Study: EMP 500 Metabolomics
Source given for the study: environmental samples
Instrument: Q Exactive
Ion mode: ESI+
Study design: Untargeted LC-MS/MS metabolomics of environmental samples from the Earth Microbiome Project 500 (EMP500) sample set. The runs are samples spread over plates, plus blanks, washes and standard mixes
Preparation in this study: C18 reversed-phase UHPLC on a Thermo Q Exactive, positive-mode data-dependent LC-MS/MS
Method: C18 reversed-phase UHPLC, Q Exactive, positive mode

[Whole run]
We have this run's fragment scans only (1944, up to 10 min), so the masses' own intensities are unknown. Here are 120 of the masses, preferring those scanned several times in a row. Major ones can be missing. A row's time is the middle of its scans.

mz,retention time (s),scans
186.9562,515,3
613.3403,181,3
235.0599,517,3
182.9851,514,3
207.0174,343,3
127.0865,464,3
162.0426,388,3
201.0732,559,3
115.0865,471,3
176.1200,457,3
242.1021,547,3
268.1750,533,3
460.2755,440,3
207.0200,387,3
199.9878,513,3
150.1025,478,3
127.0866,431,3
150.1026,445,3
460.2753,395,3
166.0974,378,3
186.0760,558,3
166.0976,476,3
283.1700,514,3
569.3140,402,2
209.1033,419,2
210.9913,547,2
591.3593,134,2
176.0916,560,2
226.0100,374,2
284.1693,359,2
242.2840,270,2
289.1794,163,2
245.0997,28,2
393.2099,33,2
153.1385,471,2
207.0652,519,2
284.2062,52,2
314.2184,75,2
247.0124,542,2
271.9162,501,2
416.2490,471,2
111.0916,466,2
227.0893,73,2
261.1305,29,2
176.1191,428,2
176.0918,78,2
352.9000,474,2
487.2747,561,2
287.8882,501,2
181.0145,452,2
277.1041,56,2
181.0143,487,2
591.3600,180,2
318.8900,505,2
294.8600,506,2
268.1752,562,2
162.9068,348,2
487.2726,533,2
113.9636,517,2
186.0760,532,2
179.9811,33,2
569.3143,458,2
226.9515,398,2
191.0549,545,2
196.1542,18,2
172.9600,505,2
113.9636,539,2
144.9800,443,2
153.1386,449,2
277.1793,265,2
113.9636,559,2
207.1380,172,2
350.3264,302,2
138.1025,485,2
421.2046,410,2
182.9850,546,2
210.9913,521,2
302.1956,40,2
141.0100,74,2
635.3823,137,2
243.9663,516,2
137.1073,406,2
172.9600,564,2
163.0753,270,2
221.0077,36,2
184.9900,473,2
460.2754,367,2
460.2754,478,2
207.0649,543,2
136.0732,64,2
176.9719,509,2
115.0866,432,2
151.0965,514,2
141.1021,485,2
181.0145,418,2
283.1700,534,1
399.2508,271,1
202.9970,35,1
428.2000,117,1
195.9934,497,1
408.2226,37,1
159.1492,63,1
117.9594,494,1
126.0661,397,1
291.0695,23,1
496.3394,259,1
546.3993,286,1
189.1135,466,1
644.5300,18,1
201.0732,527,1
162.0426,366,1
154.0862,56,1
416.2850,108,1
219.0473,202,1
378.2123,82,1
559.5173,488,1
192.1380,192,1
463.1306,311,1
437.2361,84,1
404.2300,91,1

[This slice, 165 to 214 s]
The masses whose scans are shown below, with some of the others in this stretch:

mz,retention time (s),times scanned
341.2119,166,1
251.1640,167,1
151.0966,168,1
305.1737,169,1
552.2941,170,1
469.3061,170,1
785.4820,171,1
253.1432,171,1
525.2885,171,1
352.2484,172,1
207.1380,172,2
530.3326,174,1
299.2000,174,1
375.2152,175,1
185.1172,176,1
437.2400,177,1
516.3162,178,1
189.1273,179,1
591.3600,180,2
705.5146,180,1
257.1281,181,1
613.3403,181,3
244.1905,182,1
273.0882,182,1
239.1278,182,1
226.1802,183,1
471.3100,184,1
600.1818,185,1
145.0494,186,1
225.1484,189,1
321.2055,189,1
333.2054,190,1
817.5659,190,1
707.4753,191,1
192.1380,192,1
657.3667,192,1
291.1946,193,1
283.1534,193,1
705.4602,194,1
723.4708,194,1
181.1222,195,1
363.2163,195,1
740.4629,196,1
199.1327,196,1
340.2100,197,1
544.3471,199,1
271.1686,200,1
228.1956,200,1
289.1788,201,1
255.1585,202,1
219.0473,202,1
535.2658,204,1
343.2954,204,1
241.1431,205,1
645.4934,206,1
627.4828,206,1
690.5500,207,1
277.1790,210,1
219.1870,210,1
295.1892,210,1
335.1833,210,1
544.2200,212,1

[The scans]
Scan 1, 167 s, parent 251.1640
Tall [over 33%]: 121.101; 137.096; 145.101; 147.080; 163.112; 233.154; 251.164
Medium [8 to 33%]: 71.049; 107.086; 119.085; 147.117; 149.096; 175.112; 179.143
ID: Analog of 1-methyl-4-(6-methylhept-5-en-2-yl)-2,3-dioxabicyclo[2.2.2]oct-5-ene (CC(C)=CCCC(C)C12C=CC(C)(CC1)OO2); mass difference +13.9793, +O -H2. Formula C15H22O3, [M+H]+. The formula is firmer than the structure.
Fragment ions:
  71.049: C4H7O+
  107.086: C8H11+
  119.085: C9H11+
  121.101: C9H13+
  137.096: C9H13O+
  145.101: C11H13+
  147.080: C10H11O+
  147.117: C11H15+
  149.096: C10H13O+
  163.112: C11H15O+ (loss of C4H8O2)
  175.112: C12H15O+ (loss of C3H8O2)
  179.143: C12H19O+ (loss of C3H4O2)
  233.154: C15H21O2+ (loss of H2O)
  251.164: precursor

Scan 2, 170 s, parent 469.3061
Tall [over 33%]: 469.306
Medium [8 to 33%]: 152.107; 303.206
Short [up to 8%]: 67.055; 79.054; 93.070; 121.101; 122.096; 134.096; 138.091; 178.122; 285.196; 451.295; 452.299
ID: Composition C28H41N2O4+; not identified further. (p = 0.99).
Fragment ions:
  67.055: C5H7+
  79.054: C6H7+
  93.070: C7H9+
  121.101: C9H13+
  122.096: C8H12N+
  134.096: C9H12N+
  138.091: C8H12NO+
  152.107: C9H14NO+
  178.122: C11H16NO+
  285.196: C18H25N2O+
  303.206: C18H27N2O2+
  451.295: C28H39N2O3+ (loss of H2O)
  469.306: precursor

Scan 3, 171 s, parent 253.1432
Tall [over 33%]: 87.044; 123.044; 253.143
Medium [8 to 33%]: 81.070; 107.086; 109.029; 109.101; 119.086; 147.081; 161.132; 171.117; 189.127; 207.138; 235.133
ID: Ion C14H21O4+, likely [M+H]+ of C14H20O4; structure open. (p = 0.81).
Fragment ions:
  81.070: C6H9+
  87.044: C4H7O2+
  107.086: C8H11+
  109.029: C6H5O2+
  109.101: C8H13+
  119.086: C9H11+
  123.044: C7H7O2+
  147.081: C10H11O+
  161.132: C12H17+ (loss of C2H4O4)
  171.117: C13H15+
  189.127: C13H17O+ (loss of CH2O2 + H2O)
  207.138: C13H19O2+ (loss of CH2O2)
  235.133: C14H19O3+ (loss of H2O)
  253.143: precursor

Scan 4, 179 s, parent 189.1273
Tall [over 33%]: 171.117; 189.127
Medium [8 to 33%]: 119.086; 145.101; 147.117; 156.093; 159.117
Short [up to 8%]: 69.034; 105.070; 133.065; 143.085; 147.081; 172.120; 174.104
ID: Composition C13H17O+; not identified further. (p = 1.00).
Fragment ions:
  69.034: C4H5O+
  105.070: C8H9+ (loss of C5H8O)
  119.086: C9H11+ (loss of C4H6O)
  133.065: C9H9O+ (loss of C4H8)
  143.085: C11H11+ (loss of C2H6O)
  145.101: C11H13+ (loss of C2H4O)
  147.081: C10H11O+ (loss of C3H6)
  147.117: C11H15+ (loss of C2H2O)
  156.093: C12H12+•
  159.117: C12H15+ (loss of CH2O)
  171.117: C13H15+ (loss of H2O)
  189.127: precursor

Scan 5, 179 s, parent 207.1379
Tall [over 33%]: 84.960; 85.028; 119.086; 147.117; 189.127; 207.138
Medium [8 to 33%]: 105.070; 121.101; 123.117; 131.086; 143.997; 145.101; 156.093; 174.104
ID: Ion C13H19O2+, likely [M+H]+ of C13H18O2; structure open. (p = 0.76).
Fragment ions:
  85.028: C4H5O2+
  105.070: C8H9+
  119.086: C9H11+ (loss of C4H8O2)
  121.101: C9H13+ (loss of C4H6O2)
  123.117: C9H15+ (loss of C4H4O2)
  131.086: C10H11+ (loss of C3H8O2)
  145.101: C11H13+ (loss of C2H6O2)
  147.117: C11H15+ (loss of C2H4O2)
  156.093: C12H12+•
  174.104: C12H14O+•
  189.127: C13H17O+ (loss of H2O)
  207.138: precursor
Ranked candidates for C13H18O2 [M+H]+:
  CC1=CCC2(O1)C(C)=CC(=O)CC2(C)C (5%)
  4-Oxo-b-ionone, CC(=O)C=CC1=C(C)C(=O)CCC1(C)C (5%)
  3,5,5-trimethyl-4-[(E)-3-oxobut-1-enyl]cyclohex-2-en-1-one, CC(=O)C=CC1C(C)=CC(=O)CC1(C)C (5%)
  C=C1C=CCC(C)(C)C1(O)C=CC(C)=O (3%)
  none of these (82%)

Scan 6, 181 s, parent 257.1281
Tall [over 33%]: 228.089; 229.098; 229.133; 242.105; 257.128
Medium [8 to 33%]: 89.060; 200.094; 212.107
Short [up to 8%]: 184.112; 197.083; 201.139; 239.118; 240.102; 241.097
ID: Composition C15H17N2O2+; not identified further. (p = 1.00).
Fragment ions:
  184.112: C13H14N+ (loss of C2H3NO2)
  197.083: C13H11NO+•
  200.094: C12H12N2O+•
  201.139: C13H17N2+ (loss of C2O2)
  212.107: C14H14NO+ (loss of CH3NO)
  228.089: C13H12N2O2+•
  229.098: C13H13N2O2+ (loss of C2H4)
  229.133: C14H17N2O+ (loss of CO)
  239.118: C15H15N2O+ (loss of H2O)
  240.102: C15H14NO2+ (loss of NH3)
  241.097: C14H13N2O2+ (loss of CH4)
  242.105: C14H14N2O2+•
  257.128: precursor

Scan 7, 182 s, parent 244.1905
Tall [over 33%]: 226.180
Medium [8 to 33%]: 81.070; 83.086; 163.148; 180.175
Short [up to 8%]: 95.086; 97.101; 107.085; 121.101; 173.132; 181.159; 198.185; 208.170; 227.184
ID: Ion C13H26NO3+, likely [M+H]+ of C13H25NO3; structure open. (p = 0.99). Likely class: Fatty Acyls.
Fragment ions:
  81.070: C6H9+
  83.086: C6H11+
  95.086: C7H11+
  97.101: C7H13+
  107.085: C8H11+
  121.101: C9H13+
  163.148: C12H19+
  173.132: C13H17+
  180.175: C12H22N+ (loss of CH2O2 + H2O)
  181.159: C12H21O+ (loss of CH5NO2)
  198.185: C12H24NO+ (loss of CH2O2)
  208.170: C13H22NO+ (loss of 2 H2O)
  226.180: C13H24NO2+ (loss of H2O)
Ranked candidates for C13H25NO3 [M+H]+:
  13-amino-13-oxotridecanoic acid, NC(=O)CCCCCCCCCCCC(=O)O (in silico) (21%)
  none of these (79%)

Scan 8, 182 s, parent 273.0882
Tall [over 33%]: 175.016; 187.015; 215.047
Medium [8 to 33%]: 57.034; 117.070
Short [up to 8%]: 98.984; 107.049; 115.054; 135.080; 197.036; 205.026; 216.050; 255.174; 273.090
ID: Ion formula probably C12H18O5P+. (p = 0.78).
Fragment ions:
  57.034: C3H5O+
  98.984: H4O4P+
  115.054: C9H7+
  117.070: C9H9+
  175.016: C6H8O4P+ (loss of C6H10O)
  187.015: C7H8O4P+ (loss of C5H10O)
  205.026: C7H10O5P+ (loss of C5H8)
  215.047: C9H12O4P+ (loss of C3H6O)
  273.090: precursor

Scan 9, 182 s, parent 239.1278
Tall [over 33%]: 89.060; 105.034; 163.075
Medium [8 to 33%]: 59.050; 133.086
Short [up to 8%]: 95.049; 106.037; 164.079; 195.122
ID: Ion C13H19O4+, likely [M+H]+ of C13H18O4; structure open. (p = 0.97).
Fragment ions:
  59.050: C3H7O+
  89.060: C4H9O2+
  105.034: C7H5O+
  163.075: C10H11O2+ (loss of C3H8O2)
Ranked candidates for C13H18O4 [M+H]+:
  2-[2-(2-methoxyethoxy)ethoxy]-1-phenylethanone, COCCOCCOCC(=O)c1ccccc1 (14%)
  1-(2-hydroxypropoxy)propan-2-yl benzoate, CC(O)COCC(C)OC(=O)c1ccccc1 (9%)
  none of these (77%)

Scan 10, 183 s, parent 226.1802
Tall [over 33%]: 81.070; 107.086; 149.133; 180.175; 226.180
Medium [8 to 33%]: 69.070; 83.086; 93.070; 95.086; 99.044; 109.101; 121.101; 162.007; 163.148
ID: Elutes with scan 7, and together they fit one molecule, C13H25NO3, as [M+H]+ there and [M+H-H2O]+ here. The ion is then C13H24NO2+.
Fragment ions:
  69.070: C5H9+
  81.070: C6H9+
  83.086: C6H11+
  93.070: C7H9+
  95.086: C7H11+
  99.044: C5H7O2+
  107.086: C8H11+
  109.101: C8H13+
  121.101: C9H13+
  149.133: C11H17+ (loss of C2H7NO2)
  163.148: C12H19+ (loss of CH5NO2)
  180.175: C12H22N+ (loss of CH2O2)
  226.180: precursor

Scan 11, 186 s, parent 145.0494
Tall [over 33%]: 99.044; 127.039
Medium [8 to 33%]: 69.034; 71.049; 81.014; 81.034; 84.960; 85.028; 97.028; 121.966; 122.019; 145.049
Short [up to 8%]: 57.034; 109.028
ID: Composition C6H9O4+; not identified further. (p = 1.00).
Fragment ions:
  57.034: C3H5O+ (loss of C3H4O3)
  69.034: C4H5O+ (loss of C2H4O3)
  71.049: C4H7O+ (loss of C2H2O3)
  81.034: C5H5O+ (loss of CH2O2 + H2O)
  85.028: C4H5O2+ (loss of C2H4O2)
  97.028: C5H5O2+ (loss of CH4O2)
  99.044: C5H7O2+ (loss of CH2O2)
  109.028: C6H5O2+ (loss of 2 H2O)
  127.039: C6H7O3+ (loss of H2O)
  145.049: precursor

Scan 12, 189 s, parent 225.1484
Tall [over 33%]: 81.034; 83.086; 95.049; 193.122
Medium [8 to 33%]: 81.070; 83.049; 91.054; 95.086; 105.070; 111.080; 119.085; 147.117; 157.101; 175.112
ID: Ion C13H21O3+, likely [M+H]+ of C13H20O3; structure open. (p = 0.96).
Fragment ions:
  81.034: C5H5O+
  81.070: C6H9+
  83.049: C5H7O+
  83.086: C6H11+
  91.054: C7H7+
  95.049: C6H7O+
  95.086: C7H11+
  105.070: C8H9+
  111.080: C7H11O+
  119.085: C9H11+
  147.117: C11H15+ (loss of C2H6O3)
  157.101: C12H13+
  175.112: C12H15O+
  193.122: C12H17O2+ (loss of CH4O)
Ranked candidates for C13H20O3 [M+H]+:
  methyl 8-(furan-2-yl)octanoate, COC(=O)CCCCCCCc1ccco1 (18%)
  none of these (82%)

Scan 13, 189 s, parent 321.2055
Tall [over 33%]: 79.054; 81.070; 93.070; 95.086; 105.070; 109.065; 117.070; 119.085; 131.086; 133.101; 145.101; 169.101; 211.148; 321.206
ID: Ion C19H29O4+, likely [M+H]+ of C19H28O4; structure open. (p = 0.84).
Fragment ions:
  79.054: C6H7+
  81.070: C6H9+
  93.070: C7H9+
  95.086: C7H11+
  105.070: C8H9+
  109.065: C7H9O+
  117.070: C9H9+
  119.085: C9H11+
  131.086: C10H11+
  145.101: C11H13+
  169.101: C13H13+
  211.148: C16H19+
  321.206: precursor

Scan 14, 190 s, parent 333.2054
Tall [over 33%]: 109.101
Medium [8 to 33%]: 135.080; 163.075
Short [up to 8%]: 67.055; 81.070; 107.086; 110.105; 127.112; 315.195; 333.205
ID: Composition C20H29O4+; not identified further. (p = 1.00). Likely class: Prenol lipids.
Fragment ions:
  67.055: C5H7+
  107.086: C8H11+
  109.101: C8H13+
  135.080: C9H11O+
  163.075: C10H11O2+
  333.205: precursor

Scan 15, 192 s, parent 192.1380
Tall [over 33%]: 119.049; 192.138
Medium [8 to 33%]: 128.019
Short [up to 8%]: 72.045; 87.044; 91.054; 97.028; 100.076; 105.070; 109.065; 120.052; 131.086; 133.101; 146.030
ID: Composition C12H18NO+; not identified further. (p = 1.00). Likely class: Benzene and substituted derivatives.
Fragment ions:
  100.076: C5H10NO+ (loss of C7H8)
  119.049: C8H7O+ (loss of C4H11N)
  131.086: C10H11+ (loss of C2H7NO)
  192.138: precursor

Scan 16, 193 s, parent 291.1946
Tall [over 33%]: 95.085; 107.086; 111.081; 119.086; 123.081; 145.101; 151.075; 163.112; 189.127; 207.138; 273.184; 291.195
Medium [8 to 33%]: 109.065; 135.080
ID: Composition C18H27O3+; not identified further. (p = 0.99).
Fragment ions:
  95.085: C7H11+
  107.086: C8H11+
  109.065: C7H9O+
  111.081: C7H11O+
  119.086: C9H11+
  123.081: C8H11O+
  135.080: C9H11O+
  145.101: C11H13+
  151.075: C9H11O2+
  163.112: C11H15O+
  189.127: C13H17O+
  207.138: C13H19O2+ (loss of C5H8O)
  273.184: C18H25O2+ (loss of H2O)
  291.195: precursor

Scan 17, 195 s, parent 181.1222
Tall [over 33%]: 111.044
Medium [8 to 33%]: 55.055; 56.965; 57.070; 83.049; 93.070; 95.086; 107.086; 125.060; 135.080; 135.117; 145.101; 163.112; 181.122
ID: Composition C11H17O2+; not identified further. (p = 1.00).
Fragment ions:
  55.055: C4H7+
  57.070: C4H9+
  83.049: C5H7O+ (loss of C6H10O)
  93.070: C7H9+ (loss of C4H8O2)
  95.086: C7H11+ (loss of C4H6O2)
  107.086: C8H11+ (loss of C3H6O2)
  111.044: C6H7O2+ (loss of C5H10)
  125.060: C7H9O2+ (loss of C4H8)
  135.080: C9H11O+ (loss of C2H6O)
  135.117: C10H15+ (loss of CH2O2)
  145.101: C11H13+ (loss of 2 H2O)
  163.112: C11H15O+ (loss of H2O)
  181.122: precursor

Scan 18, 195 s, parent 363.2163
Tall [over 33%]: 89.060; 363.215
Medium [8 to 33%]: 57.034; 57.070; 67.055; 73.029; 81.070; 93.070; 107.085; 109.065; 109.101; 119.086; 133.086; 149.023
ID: Ion C21H31O5+, likely [M+H]+ of C21H30O5; structure open. (p = 0.91).
Fragment ions:
  57.034: C3H5O+
  57.070: C4H9+
  67.055: C5H7+
  73.029: C3H5O2+
  81.070: C6H9+
  93.070: C7H9+
  107.085: C8H11+
  109.065: C7H9O+
  109.101: C8H13+
  119.086: C9H11+
  149.023: C8H5O3+
  363.215: precursor

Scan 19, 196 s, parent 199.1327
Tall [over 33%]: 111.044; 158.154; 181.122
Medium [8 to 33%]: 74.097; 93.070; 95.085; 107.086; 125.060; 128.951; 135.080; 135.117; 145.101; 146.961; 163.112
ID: Ion C11H19O3+, likely [M+H]+ of C11H18O3; structure open. (p = 0.94).
Fragment ions:
  93.070: C7H9+
  95.085: C7H11+
  107.086: C8H11+ (loss of C3H8O3)
  111.044: C6H7O2+ (loss of C5H12O)
  125.060: C7H9O2+ (loss of C4H10O)
  135.080: C9H11O+
  135.117: C10H15+ (loss of CH2O2 + H2O)
  145.101: C11H13+ (loss of 3 H2O)
  163.112: C11H15O+ (loss of 2 H2O)
  181.122: C11H17O2+ (loss of H2O)

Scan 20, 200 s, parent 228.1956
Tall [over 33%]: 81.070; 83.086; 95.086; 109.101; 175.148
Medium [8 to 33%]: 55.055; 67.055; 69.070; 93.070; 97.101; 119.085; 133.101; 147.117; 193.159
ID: Composition C13H26NO2+; not identified further. (p = 1.00). Likely class: Fatty Acyls.
Fragment ions:
  55.055: C4H7+
  67.055: C5H7+
  69.070: C5H9+
  81.070: C6H9+
  83.086: C6H11+
  93.070: C7H9+
  95.086: C7H11+
  97.101: C7H13+
  109.101: C8H13+
  119.085: C9H11+
  147.117: C11H15+
  175.148: C13H19+ (loss of 2 H2O + NH3)
  193.159: C13H21O+ (loss of H2O + NH3)

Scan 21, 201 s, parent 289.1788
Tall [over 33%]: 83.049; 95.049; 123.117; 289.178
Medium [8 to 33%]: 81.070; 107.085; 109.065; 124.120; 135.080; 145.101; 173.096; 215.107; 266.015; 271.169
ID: Composition C18H25O3+; not identified further. (p = 0.95).
Fragment ions:
  81.070: C6H9+
  83.049: C5H7O+
  95.049: C6H7O+
  107.085: C8H11+
  109.065: C7H9O+
  123.117: C9H15+
  135.080: C9H11O+
  145.101: C11H13+
  173.096: C12H13O+
  215.107: C14H15O2+ (loss of C4H10O)
  271.169: C18H23O2+ (loss of H2O)
  289.178: precursor

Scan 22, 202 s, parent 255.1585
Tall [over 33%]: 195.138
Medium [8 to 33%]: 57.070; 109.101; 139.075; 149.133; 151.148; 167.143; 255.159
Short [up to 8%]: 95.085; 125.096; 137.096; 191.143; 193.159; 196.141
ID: Composition C14H23O4+; not identified further. (p = 0.99).
Fragment ions:
  57.070: C4H9+
  95.085: C7H11+
  109.101: C8H13+
  125.096: C8H13O+
  137.096: C9H13O+
  139.075: C8H11O2+
  149.133: C11H17+
  151.148: C11H19+
  167.143: C11H19O+ (loss of C3H4O3)
  193.159: C13H21O+ (loss of CH2O3)
  195.138: C12H19O2+ (loss of C2H4O2)
  255.159: precursor

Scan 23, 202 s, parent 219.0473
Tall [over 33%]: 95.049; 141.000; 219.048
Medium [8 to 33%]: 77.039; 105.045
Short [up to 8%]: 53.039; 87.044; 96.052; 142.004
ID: Putatively Diphenylsulfone (C12H10O2S, [M+H]+): c1cccc(S(=O)(=O)c2ccccc2)c1. Class: Benzenoids / Benzene and substituted derivatives.
Fragment ions:
  53.039: C4H5+
  77.039: C6H5+ phenyl
  95.049: C6H7O+
  141.000: C6H5O2S+ (*S(=O)(=O)c1ccccc1)
  219.048: precursor

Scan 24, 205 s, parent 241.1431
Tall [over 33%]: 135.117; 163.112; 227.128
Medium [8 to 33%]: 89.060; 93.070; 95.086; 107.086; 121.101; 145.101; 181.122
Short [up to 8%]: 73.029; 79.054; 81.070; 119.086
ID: Ion C13H21O4+, likely [M+H]+ of C13H20O4; structure open. (p = 0.99).
Fragment ions:
  73.029: C3H5O2+
  79.054: C6H7+
  81.070: C6H9+
  89.060: C4H9O2+
  93.070: C7H9+
  95.086: C7H11+
  107.086: C8H11+
  119.086: C9H11+
  121.101: C9H13+
  135.117: C10H15+
  145.101: C11H13+
  163.112: C11H15O+ (loss of C2H6O3)
  181.122: C11H17O2+ (loss of C2H4O2)
  227.128: C12H19O4+ (loss of CH2)

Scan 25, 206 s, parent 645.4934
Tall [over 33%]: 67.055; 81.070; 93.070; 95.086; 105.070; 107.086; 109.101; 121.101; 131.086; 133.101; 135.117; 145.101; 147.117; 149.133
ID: Ion formula probably C36H69O9+. This ion alone may not settle the call. (p = 0.77).
Fragment ions:
  67.055: C5H7+
  81.070: C6H9+
  93.070: C7H9+
  95.086: C7H11+
  105.070: C8H9+
  107.086: C8H11+
  109.101: C8H13+
  121.101: C9H13+
  131.086: C10H11+
  135.117: C10H15+
  145.101: C11H13+
  147.117: C11H15+
  149.133: C11H17+

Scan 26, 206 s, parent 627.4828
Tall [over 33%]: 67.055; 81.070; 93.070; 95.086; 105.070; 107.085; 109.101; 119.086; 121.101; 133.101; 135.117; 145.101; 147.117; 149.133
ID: Ion C36H67O8+, likely [M+H]+ of C36H66O8; structure open. (p = 0.84).
Fragment ions:
  67.055: C5H7+
  81.070: C6H9+
  93.070: C7H9+
  95.086: C7H11+
  105.070: C8H9+
  107.085: C8H11+
  109.101: C8H13+
  119.086: C9H11+
  121.101: C9H13+
  135.117: C10H15+
  145.101: C11H13+
  147.117: C11H15+
  149.133: C11H17+

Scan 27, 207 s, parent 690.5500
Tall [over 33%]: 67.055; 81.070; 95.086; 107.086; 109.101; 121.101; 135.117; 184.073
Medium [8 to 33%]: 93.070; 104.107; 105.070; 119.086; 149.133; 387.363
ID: By mass alone: 149.133 C11H17+, 135.117 C10H15+, 121.101 C9H13+, 119.086 C9H11+, 109.101 C8H13+, 107.086 C8H11+, 105.070 C8H9+, 104.107 C5H14NO+, 95.086 C7H11+, 93.070 C7H9+, 81.070 C6H9+, 67.055 C5H7+. Possible markers: 104.107 (choline).

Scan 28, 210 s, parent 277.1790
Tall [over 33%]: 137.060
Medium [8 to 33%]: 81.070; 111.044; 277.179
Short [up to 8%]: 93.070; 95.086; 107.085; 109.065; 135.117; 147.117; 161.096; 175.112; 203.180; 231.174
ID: Composition C17H25O3+; not identified further. (p = 1.00).
Fragment ions:
  81.070: C6H9+
  93.070: C7H9+
  95.086: C7H11+
  109.065: C7H9O+
  111.044: C6H7O2+
  135.117: C10H15+
  137.060: C8H9O2+
  147.117: C11H15+
  161.096: C11H13O+
  175.112: C12H15O+
  203.180: C15H23+ (loss of C2H2O3)
  231.174: C16H23O+ (loss of CH2O2)
  277.179: precursor

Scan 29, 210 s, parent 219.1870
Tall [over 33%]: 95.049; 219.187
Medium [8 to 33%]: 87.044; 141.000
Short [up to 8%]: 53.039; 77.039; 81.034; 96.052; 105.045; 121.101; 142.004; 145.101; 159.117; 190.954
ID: By mass alone: 121.101 C9H13+, 105.045 C6H5N2+, 77.039 C6H5+, 53.039 C4H5+.

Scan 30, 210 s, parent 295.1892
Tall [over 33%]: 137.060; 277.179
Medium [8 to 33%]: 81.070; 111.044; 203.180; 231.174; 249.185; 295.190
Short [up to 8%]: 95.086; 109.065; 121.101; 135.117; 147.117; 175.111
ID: Composition C17H27O4+; not identified further. (p = 0.99).
Fragment ions:
  81.070: C6H9+
  95.086: C7H11+
  109.065: C7H9O+
  111.044: C6H7O2+
  121.101: C9H13+
  135.117: C10H15+
  137.060: C8H9O2+
  147.117: C11H15+
  175.111: C12H15O+
  203.180: C15H23+ (loss of C2H4O4)
  231.174: C16H23O+ (loss of CH2O2 + H2O)
  249.185: C16H25O2+ (loss of CH2O2)
  277.179: C17H25O3+ (loss of H2O)
  295.190: precursor

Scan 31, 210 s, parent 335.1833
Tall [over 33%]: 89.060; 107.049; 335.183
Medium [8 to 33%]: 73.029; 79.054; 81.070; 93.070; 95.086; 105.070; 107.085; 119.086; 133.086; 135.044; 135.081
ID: Ion C17H28NaO5+, likely [M+Na]+ of C17H28O5; structure open. A better scan would help confirm this. (p = 0.76).
Fragment ions:
  73.029: C3H5O2+
  79.054: C6H7+
  81.070: C6H9+
  93.070: C7H9+
  95.086: C7H11+
  105.070: C8H9+
  107.049: C7H7O+
  107.085: C8H11+
  119.086: C9H11+
  135.044: C8H7O2+
  135.081: C9H11O+
  335.183: precursor

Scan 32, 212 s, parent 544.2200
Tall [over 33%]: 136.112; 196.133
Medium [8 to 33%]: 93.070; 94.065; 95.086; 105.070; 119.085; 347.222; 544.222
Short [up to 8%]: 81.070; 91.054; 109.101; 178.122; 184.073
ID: Tentative formulas, best first: C25H38NO10S+, score 0.71. Under C25H38NO10S+: peaks explained: 347.222 C21H31O4+, 196.133 C11H18NO2+, 178.122 C11H16NO+, 136.112 C9H14N+, 119.085 C9H11+, 109.101 C8H13+, 105.070 C8H9+, 95.086 C7H11+, 94.065 C6H8N+, 93.070 C7H9+, 91.054 C7H7+, 81.070 C6H9+.

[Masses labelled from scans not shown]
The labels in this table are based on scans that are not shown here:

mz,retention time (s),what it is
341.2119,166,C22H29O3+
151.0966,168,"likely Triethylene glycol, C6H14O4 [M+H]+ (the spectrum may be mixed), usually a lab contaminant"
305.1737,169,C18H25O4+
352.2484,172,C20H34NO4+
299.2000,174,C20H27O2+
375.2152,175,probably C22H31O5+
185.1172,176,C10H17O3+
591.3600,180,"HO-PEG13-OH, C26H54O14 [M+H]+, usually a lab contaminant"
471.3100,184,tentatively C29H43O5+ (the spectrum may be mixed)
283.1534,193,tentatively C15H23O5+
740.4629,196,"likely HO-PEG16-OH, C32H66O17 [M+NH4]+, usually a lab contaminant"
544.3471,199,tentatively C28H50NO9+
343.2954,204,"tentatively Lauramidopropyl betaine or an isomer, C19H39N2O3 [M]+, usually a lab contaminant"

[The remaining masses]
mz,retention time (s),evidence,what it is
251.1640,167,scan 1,probably C15H22O3 [M+H]+
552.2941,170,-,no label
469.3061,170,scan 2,C28H41N2O4+
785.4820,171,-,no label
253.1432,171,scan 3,probably C14H20O4 [M+H]+
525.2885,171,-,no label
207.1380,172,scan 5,probably C13H18O2 [M+H]+
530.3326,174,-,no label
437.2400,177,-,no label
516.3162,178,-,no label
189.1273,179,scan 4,C13H17O+
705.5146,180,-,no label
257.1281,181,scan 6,C15H17N2O2+
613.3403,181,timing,"probably [M+Na]+ of the molecule that gives 591.3600 (HO-PEG13-OH), usually a lab contaminant"
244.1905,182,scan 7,probably C13H25NO3 [M+H]+
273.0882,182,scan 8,tentatively C12H18O5P+
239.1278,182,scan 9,probably C13H18O4 [M+H]+
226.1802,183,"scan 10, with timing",probably [M+H-H2O]+ of the molecule that gives 244.1905 (C13H25NO3)
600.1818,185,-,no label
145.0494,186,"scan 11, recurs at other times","C6H9O4+ (perhaps background, or a peak's tail)"
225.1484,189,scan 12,probably C13H20O3 [M+H]+
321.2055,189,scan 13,probably C19H28O4 [M+H]+
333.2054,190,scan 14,C20H29O4+
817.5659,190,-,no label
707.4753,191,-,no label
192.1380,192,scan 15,C12H18NO+
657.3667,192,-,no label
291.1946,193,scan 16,C18H27O3+
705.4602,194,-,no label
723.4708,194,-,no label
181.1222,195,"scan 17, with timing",probably [M+H-H2O]+ of the molecule that gives 199.1327 (C11H18O3)
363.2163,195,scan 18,probably C21H30O5 [M+H]+
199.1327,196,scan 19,probably C11H18O3 [M+H]+
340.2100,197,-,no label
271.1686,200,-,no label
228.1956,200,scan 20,C13H26NO2+
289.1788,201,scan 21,C18H25O3+
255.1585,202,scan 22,C14H23O4+
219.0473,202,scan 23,"putatively Diphenylsulfone, C12H10O2S [M+H]+, usually a lab contaminant"
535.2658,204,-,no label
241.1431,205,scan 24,probably C13H20O4 [M+H]+
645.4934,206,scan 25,tentatively C36H69O9+
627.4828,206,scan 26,probably C36H66O8 [M+H]+
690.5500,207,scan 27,no label
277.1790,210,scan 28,C17H25O3+
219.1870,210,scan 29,no label
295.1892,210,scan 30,C17H27O4+
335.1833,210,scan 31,probably C17H28O5 [M+Na]+
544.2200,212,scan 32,no label

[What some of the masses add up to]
- At 180 s, 2 masses probably come from one molecule, HO-PEG13-OH (C26H54O14), usually a lab contaminant: 591.3600 [M+H]+ and 613.3403 [M+Na]+.
- At 182 s, 2 masses probably come from one molecule, C13H25NO3: 244.1905 [M+H]+ and 226.1802 [M+H-H2O]+.
- At 196 s, 2 masses probably come from one molecule, C11H18O3: 199.1327 [M+H]+ and 181.1222 [M+H-H2O]+.